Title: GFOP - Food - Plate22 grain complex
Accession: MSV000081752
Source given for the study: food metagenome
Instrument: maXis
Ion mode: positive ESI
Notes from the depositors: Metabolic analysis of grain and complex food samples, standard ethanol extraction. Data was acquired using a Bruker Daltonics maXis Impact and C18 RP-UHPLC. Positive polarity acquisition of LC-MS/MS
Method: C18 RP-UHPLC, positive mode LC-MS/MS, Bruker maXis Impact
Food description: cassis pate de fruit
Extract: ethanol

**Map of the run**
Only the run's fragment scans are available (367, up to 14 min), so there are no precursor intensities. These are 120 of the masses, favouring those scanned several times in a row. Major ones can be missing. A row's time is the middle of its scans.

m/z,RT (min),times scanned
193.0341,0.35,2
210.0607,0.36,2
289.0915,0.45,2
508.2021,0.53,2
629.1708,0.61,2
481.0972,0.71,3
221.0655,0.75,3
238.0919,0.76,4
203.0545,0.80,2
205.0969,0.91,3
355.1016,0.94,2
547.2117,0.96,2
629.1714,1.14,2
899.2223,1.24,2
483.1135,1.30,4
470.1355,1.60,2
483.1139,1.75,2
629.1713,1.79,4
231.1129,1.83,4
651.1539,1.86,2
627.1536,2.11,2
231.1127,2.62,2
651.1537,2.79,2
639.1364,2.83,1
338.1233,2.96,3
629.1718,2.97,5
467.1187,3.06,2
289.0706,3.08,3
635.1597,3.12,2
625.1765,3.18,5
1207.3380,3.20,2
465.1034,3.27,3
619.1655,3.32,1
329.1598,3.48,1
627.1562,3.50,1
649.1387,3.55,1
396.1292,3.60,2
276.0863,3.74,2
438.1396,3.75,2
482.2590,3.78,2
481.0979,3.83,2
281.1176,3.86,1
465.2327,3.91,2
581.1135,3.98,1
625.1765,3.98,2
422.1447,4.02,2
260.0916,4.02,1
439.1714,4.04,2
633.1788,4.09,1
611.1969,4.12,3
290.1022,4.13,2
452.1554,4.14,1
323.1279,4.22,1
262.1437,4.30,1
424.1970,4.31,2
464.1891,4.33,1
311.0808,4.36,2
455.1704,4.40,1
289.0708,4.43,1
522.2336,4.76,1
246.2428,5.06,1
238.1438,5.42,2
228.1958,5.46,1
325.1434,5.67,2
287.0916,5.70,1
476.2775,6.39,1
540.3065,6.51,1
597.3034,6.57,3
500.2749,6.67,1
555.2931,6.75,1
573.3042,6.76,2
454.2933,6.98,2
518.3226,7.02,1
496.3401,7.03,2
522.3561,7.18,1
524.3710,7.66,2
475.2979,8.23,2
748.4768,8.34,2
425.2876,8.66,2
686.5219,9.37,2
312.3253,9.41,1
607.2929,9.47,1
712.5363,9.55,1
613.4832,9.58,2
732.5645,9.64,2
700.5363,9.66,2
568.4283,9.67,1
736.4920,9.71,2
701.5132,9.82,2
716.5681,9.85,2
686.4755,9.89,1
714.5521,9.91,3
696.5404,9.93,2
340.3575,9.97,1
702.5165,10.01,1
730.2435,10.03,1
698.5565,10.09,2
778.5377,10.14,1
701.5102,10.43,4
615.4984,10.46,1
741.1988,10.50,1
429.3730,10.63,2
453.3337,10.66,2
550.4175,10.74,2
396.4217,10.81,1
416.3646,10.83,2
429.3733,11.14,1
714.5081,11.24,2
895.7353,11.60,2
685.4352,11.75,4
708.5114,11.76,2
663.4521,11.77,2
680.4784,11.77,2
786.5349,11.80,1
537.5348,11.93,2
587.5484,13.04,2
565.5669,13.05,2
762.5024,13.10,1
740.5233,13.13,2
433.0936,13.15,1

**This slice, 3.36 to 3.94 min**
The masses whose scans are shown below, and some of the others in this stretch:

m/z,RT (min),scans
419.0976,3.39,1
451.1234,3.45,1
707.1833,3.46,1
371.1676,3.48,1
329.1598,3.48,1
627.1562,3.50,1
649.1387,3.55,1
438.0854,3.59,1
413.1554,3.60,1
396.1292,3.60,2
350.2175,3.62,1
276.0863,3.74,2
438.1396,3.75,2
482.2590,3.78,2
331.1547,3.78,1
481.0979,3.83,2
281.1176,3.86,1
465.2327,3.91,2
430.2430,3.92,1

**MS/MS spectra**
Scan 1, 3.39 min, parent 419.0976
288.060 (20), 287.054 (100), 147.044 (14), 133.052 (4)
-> Composition C20H19O10+; not identified further. Class: Flavonoids.
Fragment ions: 147.044 C9H7O2+; 287.054 C15H11O6+ loss of C5H8O4

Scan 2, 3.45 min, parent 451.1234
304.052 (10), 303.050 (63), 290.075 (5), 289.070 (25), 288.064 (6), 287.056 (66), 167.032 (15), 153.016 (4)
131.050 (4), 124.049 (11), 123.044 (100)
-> Composition C21H23O11+; not identified further.
Fragment ions: 123.044 C7H7O2+; 131.050 C9H7O+; 287.056 C15H11O6+ loss of C6H12O5; 289.070 C15H13O6+ loss of C6H10O5; 303.050 C15H11O7+ loss of C6H12O4

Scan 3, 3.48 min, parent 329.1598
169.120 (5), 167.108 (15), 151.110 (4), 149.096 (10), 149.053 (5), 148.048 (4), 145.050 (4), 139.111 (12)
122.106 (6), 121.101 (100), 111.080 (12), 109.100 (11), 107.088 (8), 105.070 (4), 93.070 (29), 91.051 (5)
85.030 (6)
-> Composition C16H25O7+; not identified further.
Fragment ions: 93.070 C7H9+; 105.070 C8H9+; 109.100 C8H13+; 111.080 C7H11O+; 121.101 C9H13+; 139.111 C9H15O+ loss of C7H10O6; 145.050 C6H9O4+ loss of C10H16O3; 149.096 C10H13O+ loss of C6H12O6

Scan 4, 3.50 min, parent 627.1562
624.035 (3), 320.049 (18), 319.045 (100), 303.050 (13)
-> Composition C27H31O17+; not identified further. Class: Flavonoids.
Fragment ions: 303.050 C15H11O7+; 319.045 C15H11O8+

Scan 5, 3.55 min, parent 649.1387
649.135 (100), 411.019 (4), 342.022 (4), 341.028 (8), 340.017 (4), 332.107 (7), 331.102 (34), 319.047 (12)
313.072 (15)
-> Likely myricetin-3-rutinoside, CC1OC(OCC2OC(Oc3c(-c4cc(O)c(O)c(O)c4)oc4cc(O)cc(O)c4c3=O)C(O)C(O)C2O)C(O)C(O)C1O or a close isomer (C27H30O17, [M+Na]+). Class: Flavonoids.
Candidates for C27H30O17 [M+Na]+, with the chance of each: 16% myricetin-3-rutinoside, CC1OC(OCC2OC(Oc3c(-c4cc(O)c(O)c(O)c4)oc4cc(O)cc(O)c4c3=O)C(O)C(O)C2O)C(O)C(O)C1O; 84% other
Fragment ions: 313.072 C17H13O6+; 331.102 C14H19O9+; 342.022 C13H10O11+•; 411.019 C16H11O13+; 649.135 precursor

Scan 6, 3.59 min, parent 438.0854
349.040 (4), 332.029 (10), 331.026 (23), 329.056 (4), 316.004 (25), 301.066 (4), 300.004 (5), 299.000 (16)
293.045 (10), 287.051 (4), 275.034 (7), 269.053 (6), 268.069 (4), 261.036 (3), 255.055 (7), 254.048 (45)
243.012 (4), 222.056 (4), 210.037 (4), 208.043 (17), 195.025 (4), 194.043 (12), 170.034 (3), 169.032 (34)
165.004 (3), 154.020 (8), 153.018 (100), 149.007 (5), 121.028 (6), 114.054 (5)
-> Likely formula C19H19NO9S ([M+H]+, ion C19H20NO9S+).
Fragment ions: 114.054 C5H8NO2+; 121.028 C7H5O2+; 153.018 C7H5O4+; 169.032 C8H9O2S+; 208.043 C10H10NO2S+; 254.048 C11H12NO4S+ loss of C8H8O5; 293.045 C17H9O5+; 316.004 C15H8O6S+•; 331.026 C16H11O6S+ loss of C3H9NO3

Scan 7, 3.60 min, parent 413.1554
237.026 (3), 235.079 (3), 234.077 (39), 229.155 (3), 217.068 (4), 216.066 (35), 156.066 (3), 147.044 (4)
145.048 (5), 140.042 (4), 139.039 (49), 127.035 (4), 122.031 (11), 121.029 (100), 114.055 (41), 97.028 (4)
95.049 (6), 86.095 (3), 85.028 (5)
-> Best ion formula, uncertain: C18H25N2O9+.
Candidates for C18H21NO9 [M+NH4]+, with the chance of each: 28% N#CC(=CCOC1OC(CO)C(O)C(O)C1O)COC(=O)c1ccc(O)cc1; 19% N#CC(=CCO)COC1OC(COC(=O)c2ccc(O)cc2)C(O)C(O)C1O; 19% C=C(COC(=O)c1ccc(O)cc1)C(C#N)OC1OC(CO)C(O)C(O)C1O; 34% other
Fragment ions: 85.028 C4H5O2+; 95.049 C6H7O+; 114.055 C5H8NO2+; 121.029 C7H5O2+; 139.039 C7H7O3+; 147.044 C9H7O2+; 216.066 C12H10NO3+ loss of C6H15NO6; 234.077 C12H12NO4+ loss of C6H13NO5

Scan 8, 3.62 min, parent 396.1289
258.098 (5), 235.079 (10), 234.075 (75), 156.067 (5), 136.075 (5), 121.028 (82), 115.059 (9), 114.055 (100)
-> Likely formula C18H21NO9 ([M+H]+, ion C18H22NO9+).
Candidates for C18H21NO9 [M+H]+, with the chance of each: 17% N#CC(=CCOC1OC(CO)C(O)C(O)C1O)COC(=O)c1ccc(O)cc1; 4% C=C(COC(=O)c1ccc(O)cc1)C(C#N)OC1OC(CO)C(O)C(O)C1O; 79% other
Fragment ions: 114.055 C5H8NO2+; 121.028 C7H5O2+; 136.075 C8H10NO+; 234.075 C12H12NO4+ loss of C6H10O5; 258.098 C11H16NO6+ loss of C7H6O3

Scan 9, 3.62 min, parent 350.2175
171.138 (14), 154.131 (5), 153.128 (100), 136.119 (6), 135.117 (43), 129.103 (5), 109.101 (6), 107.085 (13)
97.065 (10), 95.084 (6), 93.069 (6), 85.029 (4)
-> Likely formula C16H28O7 ([M+NH4]+, ion C16H32NO7+).
Fragment ions: 85.029 C4H5O2+; 93.069 C7H9+; 97.065 C6H9O+; 107.085 C8H11+; 109.101 C8H13+; 135.117 C10H15+; 153.128 C10H17O+ loss of C6H15NO6; 171.138 C10H19O2+ loss of C6H13NO5

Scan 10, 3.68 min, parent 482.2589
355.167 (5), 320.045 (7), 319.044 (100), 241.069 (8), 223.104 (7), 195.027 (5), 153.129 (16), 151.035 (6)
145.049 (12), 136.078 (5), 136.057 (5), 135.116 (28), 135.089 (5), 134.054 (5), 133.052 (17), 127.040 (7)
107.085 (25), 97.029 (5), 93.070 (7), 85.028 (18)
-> Fragments with one fitting formula: 135.116 C10H15+, 107.085 C8H11+, 93.070 C7H9+, 85.028 C4H5O2+.

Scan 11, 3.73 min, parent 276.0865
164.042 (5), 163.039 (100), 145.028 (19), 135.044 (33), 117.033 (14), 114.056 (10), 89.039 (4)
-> Composition C14H14NO5+; not identified further.
Fragment ions: 114.056 C5H8NO2+ loss of C9H6O3; 117.033 C8H5O+ loss of C6H9NO4; 135.044 C8H7O2+ loss of C6H7NO3; 145.028 C9H5O2+ loss of C5H9NO3; 163.039 C9H7O3+ loss of C5H7NO2

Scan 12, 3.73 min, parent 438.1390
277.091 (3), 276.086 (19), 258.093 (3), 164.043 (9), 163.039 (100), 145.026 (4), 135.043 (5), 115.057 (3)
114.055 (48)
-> Best ion formula, uncertain: C20H24NO10+.
Fragment ions: 114.055 C5H8NO2+; 135.043 C8H7O2+; 163.039 C9H7O3+; 276.086 C14H14NO5+ loss of C6H10O5

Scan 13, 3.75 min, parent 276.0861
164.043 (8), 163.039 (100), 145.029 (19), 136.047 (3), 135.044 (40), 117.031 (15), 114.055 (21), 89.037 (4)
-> Likely formula C14H13NO5 ([M+H]+, ion C14H14NO5+).
Candidates for C14H13NO5 [M+H]+, with the chance of each: 7% O=C(C=Cc1ccc(O)c(O)c1)NC1=C(O)CCC1=O (in silico); 5% O=C(C=Cc1ccc(O)c(O)c1)N1CCC2OC2C1=O (in silico); 88% other
Fragment ions: 114.055 C5H8NO2+ loss of C9H6O3; 135.044 C8H7O2+ loss of C6H7NO3; 145.029 C9H5O2+ loss of C5H9NO3; 163.039 C9H7O3+ loss of C5H7NO2

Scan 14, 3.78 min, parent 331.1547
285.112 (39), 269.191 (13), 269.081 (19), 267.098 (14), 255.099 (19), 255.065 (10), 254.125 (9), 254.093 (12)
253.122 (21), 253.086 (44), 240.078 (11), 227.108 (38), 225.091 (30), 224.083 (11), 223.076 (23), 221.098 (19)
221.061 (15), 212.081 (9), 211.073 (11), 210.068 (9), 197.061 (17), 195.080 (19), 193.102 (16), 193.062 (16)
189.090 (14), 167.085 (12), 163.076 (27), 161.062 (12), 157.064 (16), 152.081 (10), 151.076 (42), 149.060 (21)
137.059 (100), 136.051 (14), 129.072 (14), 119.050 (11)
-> Composition C19H23O5+; not identified further.
Fragment ions: 119.050 C8H7O+; 136.051 C8H8O2+•; 137.059 C8H9O2+ loss of C11H14O3; 149.060 C9H9O2+ loss of C10H14O3; 151.076 C9H11O2+ loss of C10H12O3; 163.076 C10H11O2+ loss of C9H12O3; 167.085 C13H11+ loss of C6H12O5; 189.090 C12H13O2+ loss of C7H10O3; 193.102 C15H13+ loss of C4H10O5; 195.080 C14H11O+ loss of C5H12O4; 197.061 C13H9O2+ loss of C6H14O3; 224.083 C15H12O2+•; 225.091 C15H13O2+ loss of C4H10O3; 240.078 C15H12O3+•; 253.086 C16H13O3+; 253.122 C17H17O2+ loss of C2H6O3; 254.093 C16H14O3+•; 269.081 C16H13O4+; 285.112 C17H17O4+ loss of C2H6O

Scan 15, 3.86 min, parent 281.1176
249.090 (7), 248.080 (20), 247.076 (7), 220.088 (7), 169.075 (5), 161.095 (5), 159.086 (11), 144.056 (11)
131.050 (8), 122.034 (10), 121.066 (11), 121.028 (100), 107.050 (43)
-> Best ion formula, uncertain: C18H17O3+.
Candidates for C18H16O3 [M+H]+, with the chance of each: 22% CC(C)c1oc2ccccc2c1C(=O)c1ccc(O)cc1; 13% (2,2-dimethylchromen-6-yl)-(4-hydroxyphenyl)methanone, CC1(C)C=Cc2cc(C(=O)c3ccc(O)cc3)ccc2O1; 65% other
Fragment ions: 121.028 C7H5O2+ loss of C11H12O; 131.050 C9H7O+ loss of C9H10O2; 247.076 C17H11O2+; 249.090 C17H13O2+ loss of CH4O

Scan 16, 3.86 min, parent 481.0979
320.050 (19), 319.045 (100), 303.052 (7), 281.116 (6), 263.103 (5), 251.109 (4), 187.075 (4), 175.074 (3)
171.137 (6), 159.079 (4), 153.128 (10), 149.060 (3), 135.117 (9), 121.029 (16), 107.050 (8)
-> Likely formula C21H20O13 ([M+H]+, ion C21H21O13+). Class: Flavonoids.
Candidates for C21H20O13 [M+H]+, with the chance of each: 11% Myricetin-3-O-galactoside, O=c1c(OC2OC(CO)C(O)C(O)C2O)c(-c2cc(O)c(O)c(O)c2)oc2cc(O)cc(O)c12; 4% Gossypin, O=c1c(O)c(-c2ccc(O)c(O)c2)oc2c(OC3OC(CO)C(O)C(O)C3O)c(O)cc(O)c12; 3% Quercetagitrin, O=c1c(O)c(-c2ccc(O)c(O)c2)oc2cc(OC3OC(CO)C(O)C(O)C3O)c(O)c(O)c12; 3% myricetin 7-O-glucopyranoside, O=c1c(O)c(-c2cc(O)c(O)c(O)c2)oc2cc(OC3OC(CO)C(O)C(O)C3O)cc(O)c12; 79% other
Fragment ions: 107.050 C7H7O+; 121.029 C7H5O2+; 135.117 C10H15+; 187.075 C12H11O2+; 281.116 C18H17O3+ loss of C3H4O10; 319.045 C15H11O8+ loss of C6H10O5

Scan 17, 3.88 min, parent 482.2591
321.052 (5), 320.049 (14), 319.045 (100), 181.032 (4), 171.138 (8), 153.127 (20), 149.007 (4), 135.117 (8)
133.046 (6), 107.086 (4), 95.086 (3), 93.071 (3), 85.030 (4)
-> Best ion formula, uncertain: C21H40NO11+. The call may need more than this one scan. Much of the strong signal is not assigned to this ion.

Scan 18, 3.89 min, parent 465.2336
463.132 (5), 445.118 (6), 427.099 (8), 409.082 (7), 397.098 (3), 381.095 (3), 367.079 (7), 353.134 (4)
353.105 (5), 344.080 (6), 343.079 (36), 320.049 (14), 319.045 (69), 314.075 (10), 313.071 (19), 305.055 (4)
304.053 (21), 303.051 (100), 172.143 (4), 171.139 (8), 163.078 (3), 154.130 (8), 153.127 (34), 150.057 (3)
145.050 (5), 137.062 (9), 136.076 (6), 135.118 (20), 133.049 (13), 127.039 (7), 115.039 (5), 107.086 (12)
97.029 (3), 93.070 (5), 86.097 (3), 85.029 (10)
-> Fragments with one fitting formula: 153.127 C10H17O+, 136.076 C8H10NO+, 115.039 C5H7O3+, 93.070 C7H9+, 85.029 C4H5O2+.

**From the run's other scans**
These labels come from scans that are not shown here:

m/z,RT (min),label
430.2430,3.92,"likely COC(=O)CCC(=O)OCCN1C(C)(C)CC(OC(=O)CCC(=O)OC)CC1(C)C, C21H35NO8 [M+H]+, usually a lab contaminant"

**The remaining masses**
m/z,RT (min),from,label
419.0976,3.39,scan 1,C20H19O10+
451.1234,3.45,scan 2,C21H23O11+
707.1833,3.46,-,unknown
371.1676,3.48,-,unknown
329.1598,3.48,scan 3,C16H25O7+
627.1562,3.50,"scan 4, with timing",probably [M+H]+ of the molecule that gives 649.1387 (likely myricetin-3-rutinoside or an isomer)
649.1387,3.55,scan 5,"likely myricetin-3-rutinoside or an isomer, C27H30O17 [M+Na]+"
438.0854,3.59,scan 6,probably C19H19NO9S [M+H]+
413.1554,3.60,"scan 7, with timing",probably [M+NH4]+ of the molecule that gives 396.1292 (C18H21NO9)
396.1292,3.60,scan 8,probably C18H21NO9 [M+H]+
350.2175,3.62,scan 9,probably C16H28O7 [M+NH4]+
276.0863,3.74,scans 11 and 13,probably C14H13NO5 [M+H]+
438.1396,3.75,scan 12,tentatively C20H24NO10+
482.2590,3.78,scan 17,tentatively C21H40NO11+ (the spectrum may be mixed)
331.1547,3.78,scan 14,C19H23O5+
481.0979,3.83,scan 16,probably C21H20O13 [M+H]+
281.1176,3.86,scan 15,tentatively C18H17O3+
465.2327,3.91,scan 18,unknown

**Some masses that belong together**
- At 3.55 min, 2 masses probably come from one molecule, likely myricetin-3-rutinoside or an isomer (C27H30O17): 649.1387 [M+Na]+ and 627.1562 [M+H]+.
- At 3.60 min, 2 masses probably come from one molecule, C18H21NO9: 396.1292 [M+H]+ and 413.1554 [M+NH4]+.